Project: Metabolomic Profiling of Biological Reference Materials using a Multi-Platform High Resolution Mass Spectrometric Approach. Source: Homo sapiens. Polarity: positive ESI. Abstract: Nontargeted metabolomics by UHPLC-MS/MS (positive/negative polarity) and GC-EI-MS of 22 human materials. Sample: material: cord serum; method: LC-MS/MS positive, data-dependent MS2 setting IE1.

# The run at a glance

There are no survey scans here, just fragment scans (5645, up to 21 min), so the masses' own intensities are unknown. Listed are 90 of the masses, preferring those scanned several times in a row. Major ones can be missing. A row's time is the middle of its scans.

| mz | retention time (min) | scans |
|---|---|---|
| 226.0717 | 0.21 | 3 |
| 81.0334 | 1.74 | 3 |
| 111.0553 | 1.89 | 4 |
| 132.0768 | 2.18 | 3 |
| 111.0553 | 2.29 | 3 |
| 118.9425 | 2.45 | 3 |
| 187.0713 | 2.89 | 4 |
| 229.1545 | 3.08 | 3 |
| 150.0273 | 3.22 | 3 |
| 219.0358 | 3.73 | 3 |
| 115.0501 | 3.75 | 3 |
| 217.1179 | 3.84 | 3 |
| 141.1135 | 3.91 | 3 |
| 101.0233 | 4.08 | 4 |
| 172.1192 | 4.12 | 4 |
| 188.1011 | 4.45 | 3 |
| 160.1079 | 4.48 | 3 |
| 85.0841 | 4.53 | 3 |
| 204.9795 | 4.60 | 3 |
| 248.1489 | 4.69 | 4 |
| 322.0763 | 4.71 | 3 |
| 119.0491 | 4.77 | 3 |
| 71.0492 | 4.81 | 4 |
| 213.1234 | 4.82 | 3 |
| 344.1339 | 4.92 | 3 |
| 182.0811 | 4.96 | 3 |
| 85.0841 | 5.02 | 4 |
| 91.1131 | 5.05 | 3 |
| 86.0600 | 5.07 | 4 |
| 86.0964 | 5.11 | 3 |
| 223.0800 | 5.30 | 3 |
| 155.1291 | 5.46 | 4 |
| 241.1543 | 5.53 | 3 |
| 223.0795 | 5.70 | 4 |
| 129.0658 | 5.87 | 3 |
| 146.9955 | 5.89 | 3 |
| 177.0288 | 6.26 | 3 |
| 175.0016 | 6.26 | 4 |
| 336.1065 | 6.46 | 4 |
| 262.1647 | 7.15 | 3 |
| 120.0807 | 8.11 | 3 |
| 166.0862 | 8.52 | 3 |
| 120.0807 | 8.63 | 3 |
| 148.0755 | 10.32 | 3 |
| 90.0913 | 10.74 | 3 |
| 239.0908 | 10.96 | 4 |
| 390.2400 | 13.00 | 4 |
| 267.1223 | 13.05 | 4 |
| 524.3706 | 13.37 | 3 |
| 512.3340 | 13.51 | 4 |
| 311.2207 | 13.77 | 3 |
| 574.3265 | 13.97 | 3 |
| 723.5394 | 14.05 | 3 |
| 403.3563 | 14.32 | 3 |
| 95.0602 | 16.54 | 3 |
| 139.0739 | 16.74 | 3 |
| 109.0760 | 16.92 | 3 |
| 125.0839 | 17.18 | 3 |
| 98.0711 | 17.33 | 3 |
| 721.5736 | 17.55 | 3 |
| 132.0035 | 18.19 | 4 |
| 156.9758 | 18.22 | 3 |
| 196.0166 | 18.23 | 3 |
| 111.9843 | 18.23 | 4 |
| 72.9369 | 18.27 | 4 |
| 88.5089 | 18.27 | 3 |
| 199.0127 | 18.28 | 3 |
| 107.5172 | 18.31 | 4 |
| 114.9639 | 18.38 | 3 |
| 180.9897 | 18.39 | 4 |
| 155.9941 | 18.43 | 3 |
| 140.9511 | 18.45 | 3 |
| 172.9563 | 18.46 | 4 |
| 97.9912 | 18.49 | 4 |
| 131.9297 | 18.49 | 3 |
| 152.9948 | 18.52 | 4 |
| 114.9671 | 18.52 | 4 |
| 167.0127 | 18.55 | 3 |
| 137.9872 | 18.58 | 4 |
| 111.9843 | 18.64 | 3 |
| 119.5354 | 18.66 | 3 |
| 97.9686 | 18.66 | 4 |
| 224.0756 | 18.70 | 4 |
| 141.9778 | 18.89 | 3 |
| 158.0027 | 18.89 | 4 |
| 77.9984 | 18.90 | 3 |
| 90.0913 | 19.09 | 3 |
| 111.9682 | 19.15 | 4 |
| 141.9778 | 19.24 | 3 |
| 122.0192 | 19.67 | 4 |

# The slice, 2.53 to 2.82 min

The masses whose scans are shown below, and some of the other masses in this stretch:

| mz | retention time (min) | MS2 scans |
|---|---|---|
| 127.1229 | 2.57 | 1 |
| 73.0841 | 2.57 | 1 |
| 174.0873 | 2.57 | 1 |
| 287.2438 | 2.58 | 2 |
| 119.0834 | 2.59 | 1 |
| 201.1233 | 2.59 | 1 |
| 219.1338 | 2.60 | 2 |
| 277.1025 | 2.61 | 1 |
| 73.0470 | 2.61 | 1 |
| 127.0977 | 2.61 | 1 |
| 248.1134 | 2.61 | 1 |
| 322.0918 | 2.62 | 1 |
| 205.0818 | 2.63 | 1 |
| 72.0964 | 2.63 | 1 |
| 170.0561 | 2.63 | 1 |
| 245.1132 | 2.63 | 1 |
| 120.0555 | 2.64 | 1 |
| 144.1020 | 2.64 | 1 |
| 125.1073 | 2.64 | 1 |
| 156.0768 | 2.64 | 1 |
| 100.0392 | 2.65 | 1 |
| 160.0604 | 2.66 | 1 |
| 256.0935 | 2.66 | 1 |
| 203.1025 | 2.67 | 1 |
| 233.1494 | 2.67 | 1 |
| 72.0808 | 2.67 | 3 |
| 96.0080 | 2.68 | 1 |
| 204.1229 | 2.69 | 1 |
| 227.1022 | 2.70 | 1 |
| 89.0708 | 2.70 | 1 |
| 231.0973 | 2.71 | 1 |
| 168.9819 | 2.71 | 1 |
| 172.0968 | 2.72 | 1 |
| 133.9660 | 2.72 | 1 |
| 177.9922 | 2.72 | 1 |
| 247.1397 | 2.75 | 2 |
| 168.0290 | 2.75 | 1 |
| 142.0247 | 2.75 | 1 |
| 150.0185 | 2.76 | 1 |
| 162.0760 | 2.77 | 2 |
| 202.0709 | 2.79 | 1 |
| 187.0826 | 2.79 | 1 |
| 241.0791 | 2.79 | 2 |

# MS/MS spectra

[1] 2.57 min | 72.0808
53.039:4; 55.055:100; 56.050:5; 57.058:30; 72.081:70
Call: Composition C4H10N+; not identified further.
Fragment ions:
55.055: C4H7+ loss of NH3
56.050: C3H6N+ loss of CH4
72.081: precursor

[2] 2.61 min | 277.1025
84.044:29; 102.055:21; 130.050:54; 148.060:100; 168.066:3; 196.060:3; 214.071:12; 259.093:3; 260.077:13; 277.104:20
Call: C10H16N2O7, seen as [M+H]+. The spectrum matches .gamma.-Glutamyl-L-glutamic Acid, NC(CCC(=O)NC(CCC(=O)O)C(=O)O)C(=O)O (MSI level 2).
Fragment ions:
84.044: C4H6NO+
102.055: C4H8NO2+
130.050: C5H8NO3+
148.060: C5H10NO4+
168.066: C8H10NO3+
196.060: C9H10NO4+
214.071: C9H12NO5+ loss of CH5NO2
259.093: C10H15N2O6+ loss of H2O
260.077: C10H14NO7+ loss of NH3
277.104: precursor

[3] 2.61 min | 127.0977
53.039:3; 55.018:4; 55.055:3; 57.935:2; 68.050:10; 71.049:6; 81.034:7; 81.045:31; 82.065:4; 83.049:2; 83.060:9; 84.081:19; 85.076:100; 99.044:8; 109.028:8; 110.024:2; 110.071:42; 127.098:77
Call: C5H11N4+; most likely C5H10N4 as [M+H]+. No structure assigned. Likely class: Organonitrogen compounds.
Structure candidates for C5H10N4 [M+H]+, most likely first:
2-(3-cyanopropyl)guanidine, N#CCCCN=C(N)N: 49%
5,6-dihydro-1H-pyridazine-2-carboximidamide, N=C(N)N1C=CCCN1: 4%
something else: 47%
Fragment ions:
68.050: C4H6N+ loss of CH5N3
81.045: C4H5N2+ loss of CH6N2
83.060: C4H7N2+ loss of CH4N2
85.076: C4H9N2+ loss of CH2N2
110.071: C5H8N3+ loss of NH3
127.098: precursor

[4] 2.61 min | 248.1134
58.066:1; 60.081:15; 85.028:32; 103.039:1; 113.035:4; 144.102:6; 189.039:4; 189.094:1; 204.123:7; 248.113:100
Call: Malonylcarnitine, C10H17NO6, [M+H]+, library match (level 2). SMILES C[N+](C)(C)CC(CC(=O)[O-])OC(=O)CC(=O)O.
Fragment ions:
58.066: C3H8N+ dimethyliminium
60.081: C3H10N+ protonated trimethylamine
85.028: C4H5O2+ acylcarnitine marker
144.102: C7H14NO2+
204.123: C9H18NO4+ loss of CO2
248.113: precursor

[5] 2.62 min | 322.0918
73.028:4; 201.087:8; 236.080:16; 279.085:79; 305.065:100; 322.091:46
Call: Precursor loses NH3 to 305.065, HNCO to 279.085. No confident formula. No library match.

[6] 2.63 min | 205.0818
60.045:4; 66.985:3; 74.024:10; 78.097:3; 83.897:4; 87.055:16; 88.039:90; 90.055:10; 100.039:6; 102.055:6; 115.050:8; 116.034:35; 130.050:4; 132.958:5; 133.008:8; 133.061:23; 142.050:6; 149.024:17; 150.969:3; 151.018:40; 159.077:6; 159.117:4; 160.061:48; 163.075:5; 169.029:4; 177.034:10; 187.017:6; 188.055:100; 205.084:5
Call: C7H13N2O5+; most likely C7H12N2O5 as [M+H]+. No structure assigned. Likely class: Carboxylic acids and derivatives.
Structure candidates for C7H12N2O5 [M+H]+, most likely first:
CC(O)C(=O)NC(CC(N)=O)C(=O)O (in silico): 18%
something else: 82%
Fragment ions:
74.024: C2H4NO2+
87.055: C3H7N2O+
88.039: C3H6NO2+
90.055: C3H8NO2+
100.039: C4H6NO2+
102.055: C4H8NO2+
115.050: C4H7N2O2+ loss of C3H6O3
116.034: C4H6NO3+ loss of C3H7NO2
133.061: C4H9N2O3+ loss of C3H4O2
142.050: C6H8NO3+ loss of CH5NO2
159.077: C6H11N2O3+ loss of CH2O2
160.061: C6H10NO4+ loss of CH3NO
188.055: C7H10NO5+ loss of NH3
205.084: precursor

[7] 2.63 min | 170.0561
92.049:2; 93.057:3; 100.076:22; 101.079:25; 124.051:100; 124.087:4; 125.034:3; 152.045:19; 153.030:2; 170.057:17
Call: C6H8N3O3+; most likely C6H7N3O3 as [M+H]+. No structure assigned.
Fragment ions:
124.051: C5H6N3O+ loss of CH2O2
152.045: C6H6N3O2+ loss of H2O
170.057: precursor

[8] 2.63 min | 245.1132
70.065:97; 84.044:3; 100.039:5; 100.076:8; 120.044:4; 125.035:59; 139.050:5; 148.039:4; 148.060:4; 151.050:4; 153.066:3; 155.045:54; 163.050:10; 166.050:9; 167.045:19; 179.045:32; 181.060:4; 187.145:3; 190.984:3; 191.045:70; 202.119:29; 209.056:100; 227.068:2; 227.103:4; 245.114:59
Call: Composition C10H17N2O5+; not identified further. A better scan would help confirm this.
Fragment ions:
70.065: C4H8N+
100.039: C4H6NO2+
100.076: C5H10NO+
120.044: C7H6NO+
125.035: C5H5N2O2+
139.050: C6H7N2O2+
148.039: C8H6NO2+
148.060: C5H10NO4+ loss of C5H7NO
155.045: C6H7N2O3+ loss of C4H10O2
163.050: C8H7N2O2+
166.050: C8H8NO3+
167.045: C7H7N2O3+
179.045: C8H7N2O3+
181.060: C8H9N2O3+
227.103: C10H15N2O4+ loss of H2O
245.114: precursor

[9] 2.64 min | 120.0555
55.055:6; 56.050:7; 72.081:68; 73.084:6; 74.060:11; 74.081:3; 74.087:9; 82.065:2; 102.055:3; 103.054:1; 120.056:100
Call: Composition C6H6N3+; not identified further. A better scan would help confirm this.

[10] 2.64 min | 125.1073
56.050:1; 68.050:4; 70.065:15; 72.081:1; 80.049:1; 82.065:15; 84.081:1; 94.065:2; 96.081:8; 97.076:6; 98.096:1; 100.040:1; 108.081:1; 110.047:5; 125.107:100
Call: Composition C7H13N2+; not identified further. Likely class: Azepanes.
Fragment ions:
56.050: C3H6N+ loss of C4H7N
68.050: C4H6N+ loss of C3H7N
70.065: C4H8N+ loss of C3H5N
72.081: C4H10N+ loss of C3H3N
80.049: C5H6N+ loss of C2H7N
82.065: C5H8N+ loss of C2H5N
84.081: C5H10N+ loss of C2H3N
94.065: C6H8N+ loss of CH5N
96.081: C6H10N+ loss of CH3N
97.076: C5H9N2+ loss of C2H4
98.096: C6H12N+ loss of HCN
108.081: C7H10N+ loss of NH3
125.107: precursor

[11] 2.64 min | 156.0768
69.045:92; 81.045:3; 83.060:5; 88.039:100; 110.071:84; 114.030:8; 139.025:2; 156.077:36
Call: [M+H]+, C6H9N3O2, NC(Cn1cccn1)C(=O)O, 3-(1-Pyrazolyl)-alanine [level 2]. (Organic acids and derivatives / Carboxylic acids and derivatives).
Fragment ions:
69.045: C3H5N2+ loss of C3H5NO2
81.045: C4H5N2+ loss of C2H5NO2
83.060: C4H7N2+ loss of C2H3NO2
88.039: C3H6NO2+ loss of C3H4N2
110.071: C5H8N3+ loss of CH2O2
156.077: precursor

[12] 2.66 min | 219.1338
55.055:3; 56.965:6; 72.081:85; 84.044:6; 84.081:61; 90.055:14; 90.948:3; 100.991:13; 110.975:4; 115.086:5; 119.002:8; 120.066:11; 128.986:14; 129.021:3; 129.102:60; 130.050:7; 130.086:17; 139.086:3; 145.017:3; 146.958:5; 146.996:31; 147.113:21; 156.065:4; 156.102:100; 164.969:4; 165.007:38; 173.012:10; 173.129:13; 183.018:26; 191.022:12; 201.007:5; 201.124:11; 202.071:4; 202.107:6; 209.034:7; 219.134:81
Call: C9H19N2O4+; most likely C9H18N2O4 as [M+H]+. No structure assigned. Likely class: Carboxylic acids and derivatives.
Fragment ions:
72.081: C4H10N+
84.044: C4H6NO+
84.081: C5H10N+
90.055: C3H8NO2+
115.086: C5H11N2O+
120.066: C4H10NO3+ loss of C5H9NO
129.102: C6H13N2O+ loss of C3H6O3
130.050: C5H8NO3+ loss of C4H11NO
130.086: C6H12NO2+ loss of C3H7NO2
147.113: C6H15N2O2+ loss of C3H4O2
156.065: C7H10NO3+
156.102: C8H14NO2+ loss of CH5NO2
173.129: C8H17N2O2+ loss of CH2O2
201.124: C9H17N2O3+ loss of H2O
202.107: C9H16NO4+ loss of NH3
219.134: precursor

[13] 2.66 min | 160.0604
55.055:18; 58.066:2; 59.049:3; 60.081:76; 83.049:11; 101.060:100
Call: Tentative composition C6H10NO4+. Possibly formed in the source.
Fragment ions:
55.055: C4H7+
60.081: C3H10N+ loss of C3O4
83.049: C5H7O+ loss of CH3NO3
101.060: C5H9O2+ loss of CHNO2

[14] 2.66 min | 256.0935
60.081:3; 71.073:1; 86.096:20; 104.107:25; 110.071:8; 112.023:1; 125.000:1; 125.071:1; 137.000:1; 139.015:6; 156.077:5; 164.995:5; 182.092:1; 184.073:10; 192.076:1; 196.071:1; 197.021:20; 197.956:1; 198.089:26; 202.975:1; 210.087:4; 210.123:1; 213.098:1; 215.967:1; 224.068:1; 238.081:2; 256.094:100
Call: Tentative composition C8H19NO6P+.
Fragment ions:
60.081: C3H10N+
86.096: C5H12N+
104.107: C5H14NO+
125.000: C2H6O4P+
139.015: C3H8O4P+
184.073: C5H15NO4P+ loss of C3H4O2
197.021: C5H10O6P+ loss of C3H9N
198.089: C6H17NO4P+ loss of C2H2O2
256.094: precursor

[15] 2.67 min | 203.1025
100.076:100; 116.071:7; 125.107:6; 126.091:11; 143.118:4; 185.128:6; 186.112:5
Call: C8H15N2O4+; most likely C8H14N2O4 as [M+H]+. No structure assigned. Likely class: Carboxylic acids and derivatives.
Fragment ions:
100.076: C5H10NO+
116.071: C5H10NO2+ loss of C3H5NO2
125.107: C7H13N2+ loss of CH2O4
126.091: C7H12NO+ loss of CH3NO3

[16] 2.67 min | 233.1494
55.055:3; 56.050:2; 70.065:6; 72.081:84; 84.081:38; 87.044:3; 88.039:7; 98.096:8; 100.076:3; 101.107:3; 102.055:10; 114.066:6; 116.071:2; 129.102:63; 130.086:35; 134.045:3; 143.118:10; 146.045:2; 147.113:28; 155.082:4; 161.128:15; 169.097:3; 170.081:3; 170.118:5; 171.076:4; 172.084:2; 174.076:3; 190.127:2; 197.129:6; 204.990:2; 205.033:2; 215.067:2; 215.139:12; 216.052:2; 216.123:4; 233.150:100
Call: C10H21N2O4+; most likely C10H20N2O4 as [M+H]+. No structure assigned. Likely class: Carboxylic acids and derivatives.
Fragment ions:
70.065: C4H8N+
72.081: C4H10N+
84.081: C5H10N+
88.039: C3H6NO2+
98.096: C6H12N+
102.055: C4H8NO2+
129.102: C6H13N2O+
130.086: C6H12NO2+
143.118: C7H15N2O+ loss of C3H6O3
147.113: C6H15N2O2+ loss of C4H6O2
155.082: C7H11N2O2+
161.128: C7H17N2O2+ loss of C3H4O2
170.118: C9H16NO2+ loss of CH5NO2
171.076: C7H11N2O3+
197.129: C10H17N2O2+ loss of 2 H2O
215.139: C10H19N2O3+ loss of H2O
216.123: C10H18NO4+ loss of NH3
233.150: precursor

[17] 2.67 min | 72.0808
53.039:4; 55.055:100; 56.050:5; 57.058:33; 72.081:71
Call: Composition C4H10N+; not identified further.
Fragment ions:
55.055: C4H7+ loss of NH3
56.050: C3H6N+ loss of CH4
72.081: precursor

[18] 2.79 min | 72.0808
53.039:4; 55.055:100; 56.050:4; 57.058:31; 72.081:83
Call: Composition C4H10N+; not identified further.
Fragment ions:
55.055: C4H7+ loss of NH3
56.050: C3H6N+ loss of CH4
72.081: precursor

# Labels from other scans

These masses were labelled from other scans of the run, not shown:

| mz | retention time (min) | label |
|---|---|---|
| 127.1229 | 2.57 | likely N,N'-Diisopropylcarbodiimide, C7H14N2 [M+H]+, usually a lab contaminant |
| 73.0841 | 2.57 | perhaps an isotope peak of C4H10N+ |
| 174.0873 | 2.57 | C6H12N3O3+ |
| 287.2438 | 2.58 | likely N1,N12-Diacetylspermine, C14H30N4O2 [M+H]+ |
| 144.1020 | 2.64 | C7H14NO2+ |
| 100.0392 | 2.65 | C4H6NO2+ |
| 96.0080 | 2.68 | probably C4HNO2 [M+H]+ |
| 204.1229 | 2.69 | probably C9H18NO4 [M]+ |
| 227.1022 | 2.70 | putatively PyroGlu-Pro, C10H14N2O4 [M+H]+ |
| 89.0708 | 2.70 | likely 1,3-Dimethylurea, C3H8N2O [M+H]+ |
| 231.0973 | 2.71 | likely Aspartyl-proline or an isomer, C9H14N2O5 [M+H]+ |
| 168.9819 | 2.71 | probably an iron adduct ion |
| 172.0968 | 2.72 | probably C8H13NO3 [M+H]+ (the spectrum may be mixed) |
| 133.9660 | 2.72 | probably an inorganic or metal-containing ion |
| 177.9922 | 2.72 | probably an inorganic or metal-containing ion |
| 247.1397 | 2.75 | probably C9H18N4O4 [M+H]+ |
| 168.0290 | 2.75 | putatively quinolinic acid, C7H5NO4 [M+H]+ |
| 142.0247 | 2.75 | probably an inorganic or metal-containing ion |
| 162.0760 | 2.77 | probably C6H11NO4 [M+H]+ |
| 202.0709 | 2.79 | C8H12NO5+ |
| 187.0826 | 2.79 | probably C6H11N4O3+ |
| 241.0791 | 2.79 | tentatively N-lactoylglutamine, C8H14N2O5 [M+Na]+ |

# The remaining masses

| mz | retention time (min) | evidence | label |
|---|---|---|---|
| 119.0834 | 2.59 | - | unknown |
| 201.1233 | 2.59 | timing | probably [M+H-H2O]+ of the molecule that gives 219.1338 (C9H18N2O4) |
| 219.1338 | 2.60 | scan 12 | probably C9H18N2O4 [M+H]+ |
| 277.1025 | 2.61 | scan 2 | putatively .gamma.-Glutamyl-L-glutamic Acid, C10H16N2O7 [M+H]+ |
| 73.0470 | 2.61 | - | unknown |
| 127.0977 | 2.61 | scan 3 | probably C5H10N4 [M+H]+ |
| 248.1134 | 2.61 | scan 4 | putatively Malonylcarnitine, C10H17NO6 [M+H]+ |
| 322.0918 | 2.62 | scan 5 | unknown |
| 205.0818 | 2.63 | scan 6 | probably C7H12N2O5 [M+H]+ |
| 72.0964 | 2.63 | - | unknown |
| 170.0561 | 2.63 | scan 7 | probably C6H7N3O3 [M+H]+ |
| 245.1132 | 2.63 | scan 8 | probably C10H17N2O5+ |
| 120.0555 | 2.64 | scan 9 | probably C6H6N3+ |
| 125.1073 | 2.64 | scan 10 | C7H13N2+ |
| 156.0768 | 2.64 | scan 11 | putatively 3-(1-Pyrazolyl)-alanine, C6H9N3O2 [M+H]+ |
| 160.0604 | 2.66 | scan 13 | tentatively C6H10NO4+ |
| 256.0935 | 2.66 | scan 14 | tentatively C8H19NO6P+ |
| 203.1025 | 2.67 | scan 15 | probably C8H14N2O4 [M+H]+ |
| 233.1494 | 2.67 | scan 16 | probably C10H20N2O4 [M+H]+ |
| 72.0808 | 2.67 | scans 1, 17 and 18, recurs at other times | C4H10N+ (perhaps background, or a peak's tail) |
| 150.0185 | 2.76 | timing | probably [M+H-H2O]+ of the molecule that gives 168.0290 (putatively quinolinic acid) |

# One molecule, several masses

- At 2.60 min, 2 masses probably come from one molecule, C9H18N2O4: 219.1338 [M+H]+ and 201.1233 [M+H-H2O]+.
- At 2.75 min, 2 masses probably come from one molecule, putatively quinolinic acid (C7H5NO4): 168.0290 [M+H]+ and 150.0185 [M+H-H2O]+.